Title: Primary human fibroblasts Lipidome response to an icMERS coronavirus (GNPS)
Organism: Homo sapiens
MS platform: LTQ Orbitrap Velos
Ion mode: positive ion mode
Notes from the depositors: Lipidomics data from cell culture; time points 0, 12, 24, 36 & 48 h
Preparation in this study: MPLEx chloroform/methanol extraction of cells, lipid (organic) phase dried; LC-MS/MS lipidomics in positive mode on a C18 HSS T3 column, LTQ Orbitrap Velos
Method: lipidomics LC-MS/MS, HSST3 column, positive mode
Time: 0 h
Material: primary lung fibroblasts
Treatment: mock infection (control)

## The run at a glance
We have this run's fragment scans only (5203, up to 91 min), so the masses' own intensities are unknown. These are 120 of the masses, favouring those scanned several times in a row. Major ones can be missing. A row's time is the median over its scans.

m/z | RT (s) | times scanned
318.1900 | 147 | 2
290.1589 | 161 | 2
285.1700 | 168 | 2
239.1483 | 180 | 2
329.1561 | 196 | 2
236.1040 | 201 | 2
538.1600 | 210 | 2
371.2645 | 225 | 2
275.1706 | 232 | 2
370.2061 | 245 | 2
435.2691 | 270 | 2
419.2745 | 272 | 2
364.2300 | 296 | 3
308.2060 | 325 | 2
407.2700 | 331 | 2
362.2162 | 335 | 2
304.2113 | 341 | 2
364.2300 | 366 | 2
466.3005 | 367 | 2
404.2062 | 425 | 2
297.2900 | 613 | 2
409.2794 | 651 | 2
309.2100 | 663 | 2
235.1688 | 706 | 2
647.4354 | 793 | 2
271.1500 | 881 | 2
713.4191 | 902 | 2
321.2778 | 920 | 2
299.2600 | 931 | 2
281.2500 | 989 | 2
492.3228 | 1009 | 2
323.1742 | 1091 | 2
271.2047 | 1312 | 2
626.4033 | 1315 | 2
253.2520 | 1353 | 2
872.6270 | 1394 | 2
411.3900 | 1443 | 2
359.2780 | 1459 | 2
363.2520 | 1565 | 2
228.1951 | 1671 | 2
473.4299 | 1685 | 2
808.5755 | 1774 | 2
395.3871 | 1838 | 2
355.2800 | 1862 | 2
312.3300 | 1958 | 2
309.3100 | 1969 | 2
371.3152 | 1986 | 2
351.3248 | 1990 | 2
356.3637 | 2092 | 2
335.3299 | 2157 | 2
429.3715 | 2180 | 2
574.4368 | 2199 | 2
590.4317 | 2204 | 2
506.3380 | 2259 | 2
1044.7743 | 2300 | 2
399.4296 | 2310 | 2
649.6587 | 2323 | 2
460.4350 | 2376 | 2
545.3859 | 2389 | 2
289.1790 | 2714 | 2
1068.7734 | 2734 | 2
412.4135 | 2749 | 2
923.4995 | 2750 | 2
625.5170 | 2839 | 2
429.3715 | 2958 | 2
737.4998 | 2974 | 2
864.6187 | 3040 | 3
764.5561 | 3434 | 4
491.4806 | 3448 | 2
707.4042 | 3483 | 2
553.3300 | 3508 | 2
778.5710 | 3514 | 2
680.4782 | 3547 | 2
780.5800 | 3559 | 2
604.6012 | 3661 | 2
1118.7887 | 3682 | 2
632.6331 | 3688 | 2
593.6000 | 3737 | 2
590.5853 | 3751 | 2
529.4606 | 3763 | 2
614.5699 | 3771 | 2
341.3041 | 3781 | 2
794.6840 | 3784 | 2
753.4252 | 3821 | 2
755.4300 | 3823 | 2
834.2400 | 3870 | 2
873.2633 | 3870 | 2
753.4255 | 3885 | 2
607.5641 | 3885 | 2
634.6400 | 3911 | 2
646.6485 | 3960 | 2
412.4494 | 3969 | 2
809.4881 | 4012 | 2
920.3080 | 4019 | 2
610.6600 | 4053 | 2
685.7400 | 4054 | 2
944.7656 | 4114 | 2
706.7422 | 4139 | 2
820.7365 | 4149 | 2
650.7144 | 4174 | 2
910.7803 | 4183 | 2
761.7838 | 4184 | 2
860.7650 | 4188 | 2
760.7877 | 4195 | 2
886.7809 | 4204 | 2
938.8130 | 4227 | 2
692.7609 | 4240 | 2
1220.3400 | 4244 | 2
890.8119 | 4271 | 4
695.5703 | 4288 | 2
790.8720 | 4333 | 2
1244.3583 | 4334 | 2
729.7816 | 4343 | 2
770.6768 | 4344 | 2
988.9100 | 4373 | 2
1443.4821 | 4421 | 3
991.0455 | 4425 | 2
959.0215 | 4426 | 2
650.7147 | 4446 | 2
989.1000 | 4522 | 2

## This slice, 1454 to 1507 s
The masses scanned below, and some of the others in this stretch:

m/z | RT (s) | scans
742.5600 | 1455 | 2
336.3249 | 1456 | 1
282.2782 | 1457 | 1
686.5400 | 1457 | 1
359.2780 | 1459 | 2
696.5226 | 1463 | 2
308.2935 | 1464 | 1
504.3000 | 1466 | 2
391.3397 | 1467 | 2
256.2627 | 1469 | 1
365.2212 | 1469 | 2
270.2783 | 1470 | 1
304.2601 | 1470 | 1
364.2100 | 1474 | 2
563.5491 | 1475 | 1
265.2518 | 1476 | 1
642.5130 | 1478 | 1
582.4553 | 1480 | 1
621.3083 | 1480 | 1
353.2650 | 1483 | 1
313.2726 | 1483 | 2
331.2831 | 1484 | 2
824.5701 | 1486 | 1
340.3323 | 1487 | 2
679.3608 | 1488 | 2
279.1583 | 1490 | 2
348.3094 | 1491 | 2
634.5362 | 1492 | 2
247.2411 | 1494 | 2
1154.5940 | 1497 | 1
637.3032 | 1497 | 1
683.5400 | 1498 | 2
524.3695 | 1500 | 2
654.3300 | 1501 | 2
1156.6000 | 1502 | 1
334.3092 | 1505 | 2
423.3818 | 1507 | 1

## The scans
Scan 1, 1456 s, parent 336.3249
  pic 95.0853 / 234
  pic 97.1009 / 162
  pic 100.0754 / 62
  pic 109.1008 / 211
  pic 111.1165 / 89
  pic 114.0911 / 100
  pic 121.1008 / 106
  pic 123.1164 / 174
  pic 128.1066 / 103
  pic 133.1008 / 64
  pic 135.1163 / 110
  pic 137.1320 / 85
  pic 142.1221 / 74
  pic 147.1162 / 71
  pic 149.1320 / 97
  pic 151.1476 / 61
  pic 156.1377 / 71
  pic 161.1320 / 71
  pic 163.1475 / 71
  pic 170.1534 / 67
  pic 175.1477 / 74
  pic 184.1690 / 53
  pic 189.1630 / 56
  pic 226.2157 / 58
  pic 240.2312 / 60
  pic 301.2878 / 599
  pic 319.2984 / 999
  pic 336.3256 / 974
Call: A weak lead: FA 22:2 amide, C22H41NO, [M+H]+. Estimated probability 0.81.
Fragment ions:
  95.0853 C7H11+
  97.1009 C7H13+
  100.0754 C5H10NO+
  109.1008 C8H13+
  111.1165 C8H15+
  114.0911 C6H12NO+
  121.1008 C9H13+
  123.1164 C9H15+
  128.1066 C7H14NO+
  133.1008 C10H13+
  135.1163 C10H15+
  137.1320 C10H17+
  142.1221 C8H16NO+
  147.1162 C11H15+
  149.1320 C11H17+
  151.1476 C11H19+
  156.1377 C9H18NO+
  161.1320 C12H17+
  163.1475 C12H19+
  170.1534 C10H20NO+
  175.1477 C13H19+
  184.1690 C11H22NO+
  226.2157 C14H28NO+
  240.2312 C15H30NO+ (C7H12 lost)
  301.2878 C22H37+ (H2O + NH3 lost)
  319.2984 C22H39O+ (NH3 lost)
  336.3256 C22H42NO+ precursor

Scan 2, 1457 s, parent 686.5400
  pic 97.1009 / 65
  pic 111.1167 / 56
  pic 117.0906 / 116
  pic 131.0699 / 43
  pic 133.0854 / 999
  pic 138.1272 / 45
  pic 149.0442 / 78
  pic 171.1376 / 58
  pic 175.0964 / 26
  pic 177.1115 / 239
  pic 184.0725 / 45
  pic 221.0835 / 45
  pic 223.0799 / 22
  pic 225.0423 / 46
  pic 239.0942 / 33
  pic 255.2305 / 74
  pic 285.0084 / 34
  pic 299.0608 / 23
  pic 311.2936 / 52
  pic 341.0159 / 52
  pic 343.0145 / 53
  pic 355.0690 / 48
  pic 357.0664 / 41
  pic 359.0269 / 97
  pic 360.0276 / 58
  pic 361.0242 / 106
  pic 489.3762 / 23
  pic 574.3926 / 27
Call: Best ion formula, uncertain: C35H76NO11+. Estimated probability 0.67.
Possible structures for C35H72O11 [M+NH4]+ (probability):
  CCCCCCCCCCCCCCCOCCOCCOCCOCCOCCOCCOCCOCCOCCOCCO (23%)
  something else (77%)
Fragment ions:
  97.1009 C7H13+
  111.1167 C8H15+
  117.0906 C6H13O2+
  131.0699 C6H11O3+
  133.0854 C6H13O3+
  149.0442 C5H9O5+
  171.1376 C10H19O2+
  177.1115 C8H17O4+
  255.2305 C16H31O2+
  311.2936 C20H39O2+

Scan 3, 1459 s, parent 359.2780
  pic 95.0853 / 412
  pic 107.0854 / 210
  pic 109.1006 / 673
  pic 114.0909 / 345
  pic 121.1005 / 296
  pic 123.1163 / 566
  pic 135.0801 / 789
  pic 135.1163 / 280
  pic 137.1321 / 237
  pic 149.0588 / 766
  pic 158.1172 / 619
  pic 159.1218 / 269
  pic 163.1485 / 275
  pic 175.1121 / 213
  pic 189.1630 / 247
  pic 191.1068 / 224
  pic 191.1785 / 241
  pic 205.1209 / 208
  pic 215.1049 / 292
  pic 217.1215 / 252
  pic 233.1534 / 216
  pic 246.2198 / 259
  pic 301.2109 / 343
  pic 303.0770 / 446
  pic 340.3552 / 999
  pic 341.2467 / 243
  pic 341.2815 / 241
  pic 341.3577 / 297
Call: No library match. No confident formula. Fragments with one fitting formula: 163.1485 C12H19+, 137.1321 C10H17+, 135.1163 C10H15+, 123.1163 C9H15+, 121.1005 C9H13+, 109.1006 C8H13+, 107.0854 C8H11+, 95.0853 C7H11+.

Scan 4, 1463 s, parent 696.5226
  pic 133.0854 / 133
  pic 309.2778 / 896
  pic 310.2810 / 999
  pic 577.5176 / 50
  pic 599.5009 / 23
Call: The ion is C36H74NO11+. Estimated probability 0.95. Class: Fatty Acyls.
Fragment ions:
  133.0854 C6H13O3+
  309.2778 C20H37O2+

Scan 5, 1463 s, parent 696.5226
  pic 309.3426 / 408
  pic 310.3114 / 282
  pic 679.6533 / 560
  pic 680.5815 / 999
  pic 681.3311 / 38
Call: The ion is C36H74NO11+. A better scan would help confirm this. Much of the strong signal is not assigned to this ion.

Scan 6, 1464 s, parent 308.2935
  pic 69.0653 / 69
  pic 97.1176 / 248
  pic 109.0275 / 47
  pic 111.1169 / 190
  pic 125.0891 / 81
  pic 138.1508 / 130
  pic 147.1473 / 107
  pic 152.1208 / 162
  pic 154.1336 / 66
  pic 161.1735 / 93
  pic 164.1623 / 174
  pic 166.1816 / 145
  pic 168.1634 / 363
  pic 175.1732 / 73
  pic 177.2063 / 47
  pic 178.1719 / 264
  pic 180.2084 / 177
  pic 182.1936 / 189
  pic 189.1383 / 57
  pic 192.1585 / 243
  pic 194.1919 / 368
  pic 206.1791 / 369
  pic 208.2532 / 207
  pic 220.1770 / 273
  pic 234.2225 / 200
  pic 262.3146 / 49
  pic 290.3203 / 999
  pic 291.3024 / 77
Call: Best ion formula, uncertain: C20H38NO+. Much of the strong signal is not assigned to this ion.

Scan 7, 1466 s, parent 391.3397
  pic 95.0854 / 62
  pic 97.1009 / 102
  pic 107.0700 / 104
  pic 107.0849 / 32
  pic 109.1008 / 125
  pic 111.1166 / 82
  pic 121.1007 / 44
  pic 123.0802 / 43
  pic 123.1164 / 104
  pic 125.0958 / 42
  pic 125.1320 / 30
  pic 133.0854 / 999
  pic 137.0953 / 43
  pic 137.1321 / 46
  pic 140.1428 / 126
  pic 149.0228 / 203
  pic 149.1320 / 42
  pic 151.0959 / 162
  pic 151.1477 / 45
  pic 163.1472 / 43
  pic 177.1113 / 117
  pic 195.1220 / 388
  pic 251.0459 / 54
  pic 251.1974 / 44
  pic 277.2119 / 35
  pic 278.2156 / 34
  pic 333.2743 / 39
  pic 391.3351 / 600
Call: [M+H]+ of C22H46O5; a weak lead is 2-[2-[2-(2-tetradecoxyethoxy)ethoxy]ethoxy]ethanol, CCCCCCCCCCCCCCOCCOCCOCCOCCO or something close to it. Estimated probability 0.51. Class: Organooxygen compounds.
Possible structures for C22H46O5 [M+H]+ (probability):
  2-[2-[2-(2-tetradecoxyethoxy)ethoxy]ethoxy]ethanol, CCCCCCCCCCCCCCOCCOCCOCCOCCO (22%)
  something else (78%)
Fragment ions:
  95.0854 C7H11+
  97.1009 C7H13+
  107.0700 C4H11O3+
  109.1008 C8H13+
  111.1166 C8H15+
  121.1007 C9H13+
  123.0802 C8H11O+
  123.1164 C9H15+
  125.0958 C8H13O+
  137.0953 C9H13O+
  137.1321 C10H17+
  149.1320 C11H17+
  151.0959 C6H15O4+
  151.1477 C11H19+
  163.1472 C12H19+
  195.1220 C8H19O5+

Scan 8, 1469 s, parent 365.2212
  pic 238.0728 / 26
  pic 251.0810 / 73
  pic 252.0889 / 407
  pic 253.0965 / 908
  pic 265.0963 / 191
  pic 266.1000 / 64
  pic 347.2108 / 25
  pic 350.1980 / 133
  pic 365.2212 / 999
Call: [M+H]+ of C23H28N2O2; a weak lead is 1-(methylamino)-4-(octylamino)anthracene-9,10-dione, CCCCCCCCNc1ccc(NC)c2c1C(=O)c1ccccc1C2=O or something close to it. Estimated probability 0.51. Class: Anthracenes.
Possible structures for C23H28N2O2 [M+H]+ (probability):
  1-(methylamino)-4-(octylamino)anthracene-9,10-dione, CCCCCCCCNc1ccc(NC)c2c1C(=O)c1ccccc1C2=O (40%)
  1-(2-ethylhexylamino)-4-(methylamino)anthracene-9,10-dione, CCCCC(CC)CNc1ccc(NC)c2c1C(=O)c1ccccc1C2=O (3%)
  something else (57%)
Fragment ions:
  251.0810 C15H11N2O2+
  252.0889 C15H12N2O2+•
  253.0965 C15H13N2O2+
  265.0963 C16H13N2O2+
  350.1980 C22H26N2O2+•
  365.2212 C23H29N2O2+ precursor

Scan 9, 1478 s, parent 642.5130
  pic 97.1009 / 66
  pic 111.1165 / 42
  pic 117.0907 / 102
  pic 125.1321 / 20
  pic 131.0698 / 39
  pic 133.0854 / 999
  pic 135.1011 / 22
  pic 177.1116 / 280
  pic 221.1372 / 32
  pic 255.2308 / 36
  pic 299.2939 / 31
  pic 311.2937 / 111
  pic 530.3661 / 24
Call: Likely formula C33H68O10 ([M+NH4]+, ion C33H72NO10+). Estimated probability 0.98. Class: Organooxygen compounds.
Fragment ions:
  97.1009 C7H13+
  111.1165 C8H15+
  117.0907 C6H13O2+
  133.0854 C6H13O3+
  177.1116 C8H17O4+
  311.2937 C20H39O2+

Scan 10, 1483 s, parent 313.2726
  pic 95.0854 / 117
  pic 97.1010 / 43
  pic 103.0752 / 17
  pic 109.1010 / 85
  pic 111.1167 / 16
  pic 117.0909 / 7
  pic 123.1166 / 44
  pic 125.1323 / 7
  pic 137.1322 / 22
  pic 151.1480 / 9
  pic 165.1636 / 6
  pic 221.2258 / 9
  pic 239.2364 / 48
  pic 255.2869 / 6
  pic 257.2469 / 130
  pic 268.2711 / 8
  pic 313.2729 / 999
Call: The ion is C19H37O3+. Estimated probability 1.00. Class: Glycerolipids.
Fragment ions:
  95.0854 C7H11+
  97.1010 C7H13+
  103.0752 C5H11O2+
  109.1010 C8H13+
  111.1167 C8H15+
  117.0909 C6H13O2+
  123.1166 C9H15+
  125.1323 C9H17+
  137.1322 C10H17+
  151.1480 C11H19+
  165.1636 C12H21+
  221.2258 C16H29+ (C3H8O3 lost)
  239.2364 C16H31O+ (C3H6O2 lost)
  257.2469 C16H33O2+ (C3H4O lost)
  313.2729 C19H37O3+ precursor

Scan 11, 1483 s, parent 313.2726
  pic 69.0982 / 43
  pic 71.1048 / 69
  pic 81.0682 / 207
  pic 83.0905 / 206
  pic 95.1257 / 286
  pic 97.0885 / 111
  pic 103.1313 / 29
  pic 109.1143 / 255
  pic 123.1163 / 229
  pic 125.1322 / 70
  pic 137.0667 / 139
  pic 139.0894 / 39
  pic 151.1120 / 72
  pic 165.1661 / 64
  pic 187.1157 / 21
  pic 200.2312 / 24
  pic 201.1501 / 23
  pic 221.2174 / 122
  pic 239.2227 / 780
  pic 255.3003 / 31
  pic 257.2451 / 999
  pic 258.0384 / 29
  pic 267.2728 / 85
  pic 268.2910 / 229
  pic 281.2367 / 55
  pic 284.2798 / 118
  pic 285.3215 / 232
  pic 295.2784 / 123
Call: Best ion formula, uncertain: C19H37O3+. Much of the strong signal is not assigned to this ion.

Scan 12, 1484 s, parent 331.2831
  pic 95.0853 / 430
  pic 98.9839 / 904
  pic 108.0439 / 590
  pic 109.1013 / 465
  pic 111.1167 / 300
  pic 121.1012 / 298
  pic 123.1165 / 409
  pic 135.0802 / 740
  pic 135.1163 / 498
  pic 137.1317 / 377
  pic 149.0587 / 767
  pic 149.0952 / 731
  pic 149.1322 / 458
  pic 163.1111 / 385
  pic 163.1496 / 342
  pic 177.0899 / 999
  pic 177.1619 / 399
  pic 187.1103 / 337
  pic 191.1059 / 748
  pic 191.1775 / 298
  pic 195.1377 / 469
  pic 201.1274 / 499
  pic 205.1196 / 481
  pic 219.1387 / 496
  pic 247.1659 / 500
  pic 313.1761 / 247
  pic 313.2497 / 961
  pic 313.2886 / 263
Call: Likely formula C19H38O4 ([M+H]+, ion C19H39O4+).

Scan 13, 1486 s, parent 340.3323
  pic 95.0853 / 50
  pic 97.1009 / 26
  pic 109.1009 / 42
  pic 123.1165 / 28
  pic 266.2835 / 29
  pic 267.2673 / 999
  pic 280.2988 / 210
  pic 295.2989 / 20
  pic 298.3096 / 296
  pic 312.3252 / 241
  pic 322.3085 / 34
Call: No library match. Ranked ion formulas (unconfirmed): C20H42N3O+ 0.18. Fragments with one fitting formula: 95.0853 C7H11+.

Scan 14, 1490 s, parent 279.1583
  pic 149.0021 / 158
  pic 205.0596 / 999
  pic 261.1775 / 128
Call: The ion is C16H23O4+. A better scan would help confirm this. Much of the strong signal is not assigned to this ion.

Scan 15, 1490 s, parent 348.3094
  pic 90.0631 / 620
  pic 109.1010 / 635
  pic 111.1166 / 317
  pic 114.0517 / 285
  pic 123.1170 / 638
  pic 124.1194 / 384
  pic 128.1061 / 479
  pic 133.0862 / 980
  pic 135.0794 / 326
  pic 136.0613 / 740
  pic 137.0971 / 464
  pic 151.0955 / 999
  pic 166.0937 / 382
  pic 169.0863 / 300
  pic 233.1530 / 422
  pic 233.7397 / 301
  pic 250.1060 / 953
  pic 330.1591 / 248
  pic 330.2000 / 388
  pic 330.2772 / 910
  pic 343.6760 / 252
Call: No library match. No confident formula. Fragments with one fitting formula: 133.0862 C6H13O3+, 123.1170 C9H15+, 111.1166 C8H15+, 109.1010 C8H13+. Possible markers: 133.0862 (polyethylene glycol unit).

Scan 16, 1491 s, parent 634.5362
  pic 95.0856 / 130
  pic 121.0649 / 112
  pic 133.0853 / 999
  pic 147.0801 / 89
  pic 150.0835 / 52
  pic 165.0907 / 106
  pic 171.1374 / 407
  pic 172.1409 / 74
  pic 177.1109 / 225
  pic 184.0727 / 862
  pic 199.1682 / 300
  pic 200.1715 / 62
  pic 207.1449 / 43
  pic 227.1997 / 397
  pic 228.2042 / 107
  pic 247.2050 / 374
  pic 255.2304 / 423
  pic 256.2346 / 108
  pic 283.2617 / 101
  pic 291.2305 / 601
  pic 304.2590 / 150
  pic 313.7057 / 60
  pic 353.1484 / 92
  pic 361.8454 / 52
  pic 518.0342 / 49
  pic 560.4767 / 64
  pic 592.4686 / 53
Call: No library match. No confident formula. Fragments with one fitting formula: 121.0649 C8H9O+, 95.0856 C7H11+.

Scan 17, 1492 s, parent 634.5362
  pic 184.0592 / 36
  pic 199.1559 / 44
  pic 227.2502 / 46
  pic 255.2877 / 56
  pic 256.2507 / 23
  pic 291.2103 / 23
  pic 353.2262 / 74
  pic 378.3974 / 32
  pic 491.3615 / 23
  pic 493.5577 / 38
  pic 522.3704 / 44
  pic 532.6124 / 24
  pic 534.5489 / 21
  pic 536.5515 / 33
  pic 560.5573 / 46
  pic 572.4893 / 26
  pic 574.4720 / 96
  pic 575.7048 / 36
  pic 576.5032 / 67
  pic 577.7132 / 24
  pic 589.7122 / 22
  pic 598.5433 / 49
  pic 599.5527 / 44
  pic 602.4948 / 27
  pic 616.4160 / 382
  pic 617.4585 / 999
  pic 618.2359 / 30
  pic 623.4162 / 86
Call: Best ion formula, uncertain: C39H72NO5+. A better scan would help confirm this. Much of the strong signal is not assigned to this ion.

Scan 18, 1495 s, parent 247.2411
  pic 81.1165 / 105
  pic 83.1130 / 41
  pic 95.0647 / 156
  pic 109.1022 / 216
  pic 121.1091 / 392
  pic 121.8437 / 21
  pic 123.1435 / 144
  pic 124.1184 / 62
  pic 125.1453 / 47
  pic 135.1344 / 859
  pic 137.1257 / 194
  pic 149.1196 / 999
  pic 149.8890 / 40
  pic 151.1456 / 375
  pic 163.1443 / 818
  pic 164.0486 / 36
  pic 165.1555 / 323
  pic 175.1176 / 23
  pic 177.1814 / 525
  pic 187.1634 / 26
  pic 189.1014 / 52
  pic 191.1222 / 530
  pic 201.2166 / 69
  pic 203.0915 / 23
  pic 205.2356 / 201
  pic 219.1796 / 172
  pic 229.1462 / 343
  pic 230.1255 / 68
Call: The ion is C18H31+. A better scan would help confirm this. Much of the strong signal is not assigned to this ion.

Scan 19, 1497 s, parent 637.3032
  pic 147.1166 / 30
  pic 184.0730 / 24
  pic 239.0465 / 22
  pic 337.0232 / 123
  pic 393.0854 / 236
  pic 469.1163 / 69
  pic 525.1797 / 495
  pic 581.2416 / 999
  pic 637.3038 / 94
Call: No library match. Ranked ion formulas (unconfirmed): C27H50NaO15+ 0.39. Precursor loses C4H8 to 581.2416.

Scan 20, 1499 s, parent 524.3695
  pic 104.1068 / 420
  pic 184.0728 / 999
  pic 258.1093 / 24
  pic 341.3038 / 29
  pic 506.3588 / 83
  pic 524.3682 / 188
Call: lysophosphatidylcholine; LPC 18:0; C26H54NO7P; [M+H]+. Branching and the place of the chain on the backbone are not determined.
Fragment ions:
  104.1068 C5H14NO+
  184.0728 C5H15NO4P+
  506.3588 C26H53NO6P+ (H2O lost)
  524.3682 C26H55NO7P+ precursor

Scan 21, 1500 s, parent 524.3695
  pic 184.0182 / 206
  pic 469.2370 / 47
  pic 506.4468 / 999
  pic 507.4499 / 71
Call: Best ion formula, uncertain: C26H55NO7P+. A better scan would help confirm this. Much of the strong signal is not assigned to this ion.

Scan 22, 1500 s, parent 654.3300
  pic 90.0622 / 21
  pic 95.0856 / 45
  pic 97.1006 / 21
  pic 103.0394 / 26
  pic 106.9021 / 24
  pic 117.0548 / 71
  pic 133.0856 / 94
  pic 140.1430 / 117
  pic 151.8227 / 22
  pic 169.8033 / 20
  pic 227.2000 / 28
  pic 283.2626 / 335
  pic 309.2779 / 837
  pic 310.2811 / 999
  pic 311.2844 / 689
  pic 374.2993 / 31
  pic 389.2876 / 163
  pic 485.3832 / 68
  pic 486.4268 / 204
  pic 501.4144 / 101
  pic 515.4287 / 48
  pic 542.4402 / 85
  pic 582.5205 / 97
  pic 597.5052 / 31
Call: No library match. No confident formula. Fragments with one fitting formula: 140.1430 C9H18N+, 117.0548 C5H9O3+.

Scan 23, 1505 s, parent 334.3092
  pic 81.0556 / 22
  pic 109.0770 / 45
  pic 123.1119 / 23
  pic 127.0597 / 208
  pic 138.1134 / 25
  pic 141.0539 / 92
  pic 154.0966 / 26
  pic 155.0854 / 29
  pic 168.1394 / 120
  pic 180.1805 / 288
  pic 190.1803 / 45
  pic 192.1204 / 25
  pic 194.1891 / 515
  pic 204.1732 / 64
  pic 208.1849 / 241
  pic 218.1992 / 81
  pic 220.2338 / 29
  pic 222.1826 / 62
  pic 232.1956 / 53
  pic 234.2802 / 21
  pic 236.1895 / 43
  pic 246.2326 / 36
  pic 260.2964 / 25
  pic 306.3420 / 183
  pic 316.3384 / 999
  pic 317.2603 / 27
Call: Best ion formula, uncertain: C22H40NO+. Much of the strong signal is not assigned to this ion.

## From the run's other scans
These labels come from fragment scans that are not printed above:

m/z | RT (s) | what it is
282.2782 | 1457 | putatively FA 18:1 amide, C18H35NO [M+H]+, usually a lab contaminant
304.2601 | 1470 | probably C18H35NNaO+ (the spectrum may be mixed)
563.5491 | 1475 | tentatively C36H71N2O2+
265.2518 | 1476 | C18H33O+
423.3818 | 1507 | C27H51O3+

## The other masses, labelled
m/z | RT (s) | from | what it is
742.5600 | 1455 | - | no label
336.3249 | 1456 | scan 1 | tentatively FA 22:2 amide, C22H41NO [M+H]+, usually a lab contaminant
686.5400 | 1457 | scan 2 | tentatively C35H76NO11+
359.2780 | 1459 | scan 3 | no label
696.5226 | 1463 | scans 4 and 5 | C36H74NO11+
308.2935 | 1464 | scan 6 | tentatively C20H38NO+ (the spectrum may be mixed)
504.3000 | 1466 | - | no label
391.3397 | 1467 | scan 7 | tentatively 2-[2-[2-(2-tetradecoxyethoxy)ethoxy]ethoxy]ethanol or an isomer, C22H46O5 [M+H]+, usually a lab contaminant
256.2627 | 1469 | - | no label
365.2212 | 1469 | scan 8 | tentatively 1-(methylamino)-4-(octylamino)anthracene-9,10-dione or an isomer, C23H28N2O2 [M+H]+, usually a lab contaminant
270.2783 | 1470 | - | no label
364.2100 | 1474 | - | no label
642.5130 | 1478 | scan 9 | probably C33H68O10 [M+NH4]+
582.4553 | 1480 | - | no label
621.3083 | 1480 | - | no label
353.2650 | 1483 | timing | probably [M+Na]+ of the molecule that gives 331.2831 (C19H38O4)
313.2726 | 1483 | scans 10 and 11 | C19H37O3+
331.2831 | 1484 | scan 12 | probably C19H38O4 [M+H]+
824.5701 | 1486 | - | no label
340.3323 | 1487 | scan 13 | no label
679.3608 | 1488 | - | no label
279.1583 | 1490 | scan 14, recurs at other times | probably C16H23O4+ (the spectrum may be mixed) (perhaps background, or a peak's tail)
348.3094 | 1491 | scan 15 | no label
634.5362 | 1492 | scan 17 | tentatively C39H72NO5+ (the spectrum may be mixed)
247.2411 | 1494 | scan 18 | probably C18H31+ (the spectrum may be mixed)
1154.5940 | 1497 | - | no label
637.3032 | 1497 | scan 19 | no label
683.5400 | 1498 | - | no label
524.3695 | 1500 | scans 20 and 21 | LPC 18:0, C26H54NO7P [M+H]+
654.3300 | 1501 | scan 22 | no label
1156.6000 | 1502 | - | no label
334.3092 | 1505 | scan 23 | tentatively C22H40NO+ (the spectrum may be mixed)

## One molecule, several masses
- At 1484 s, 2 masses probably come from one molecule, C19H38O4: 331.2831 [M+H]+ and 353.2650 [M+Na]+.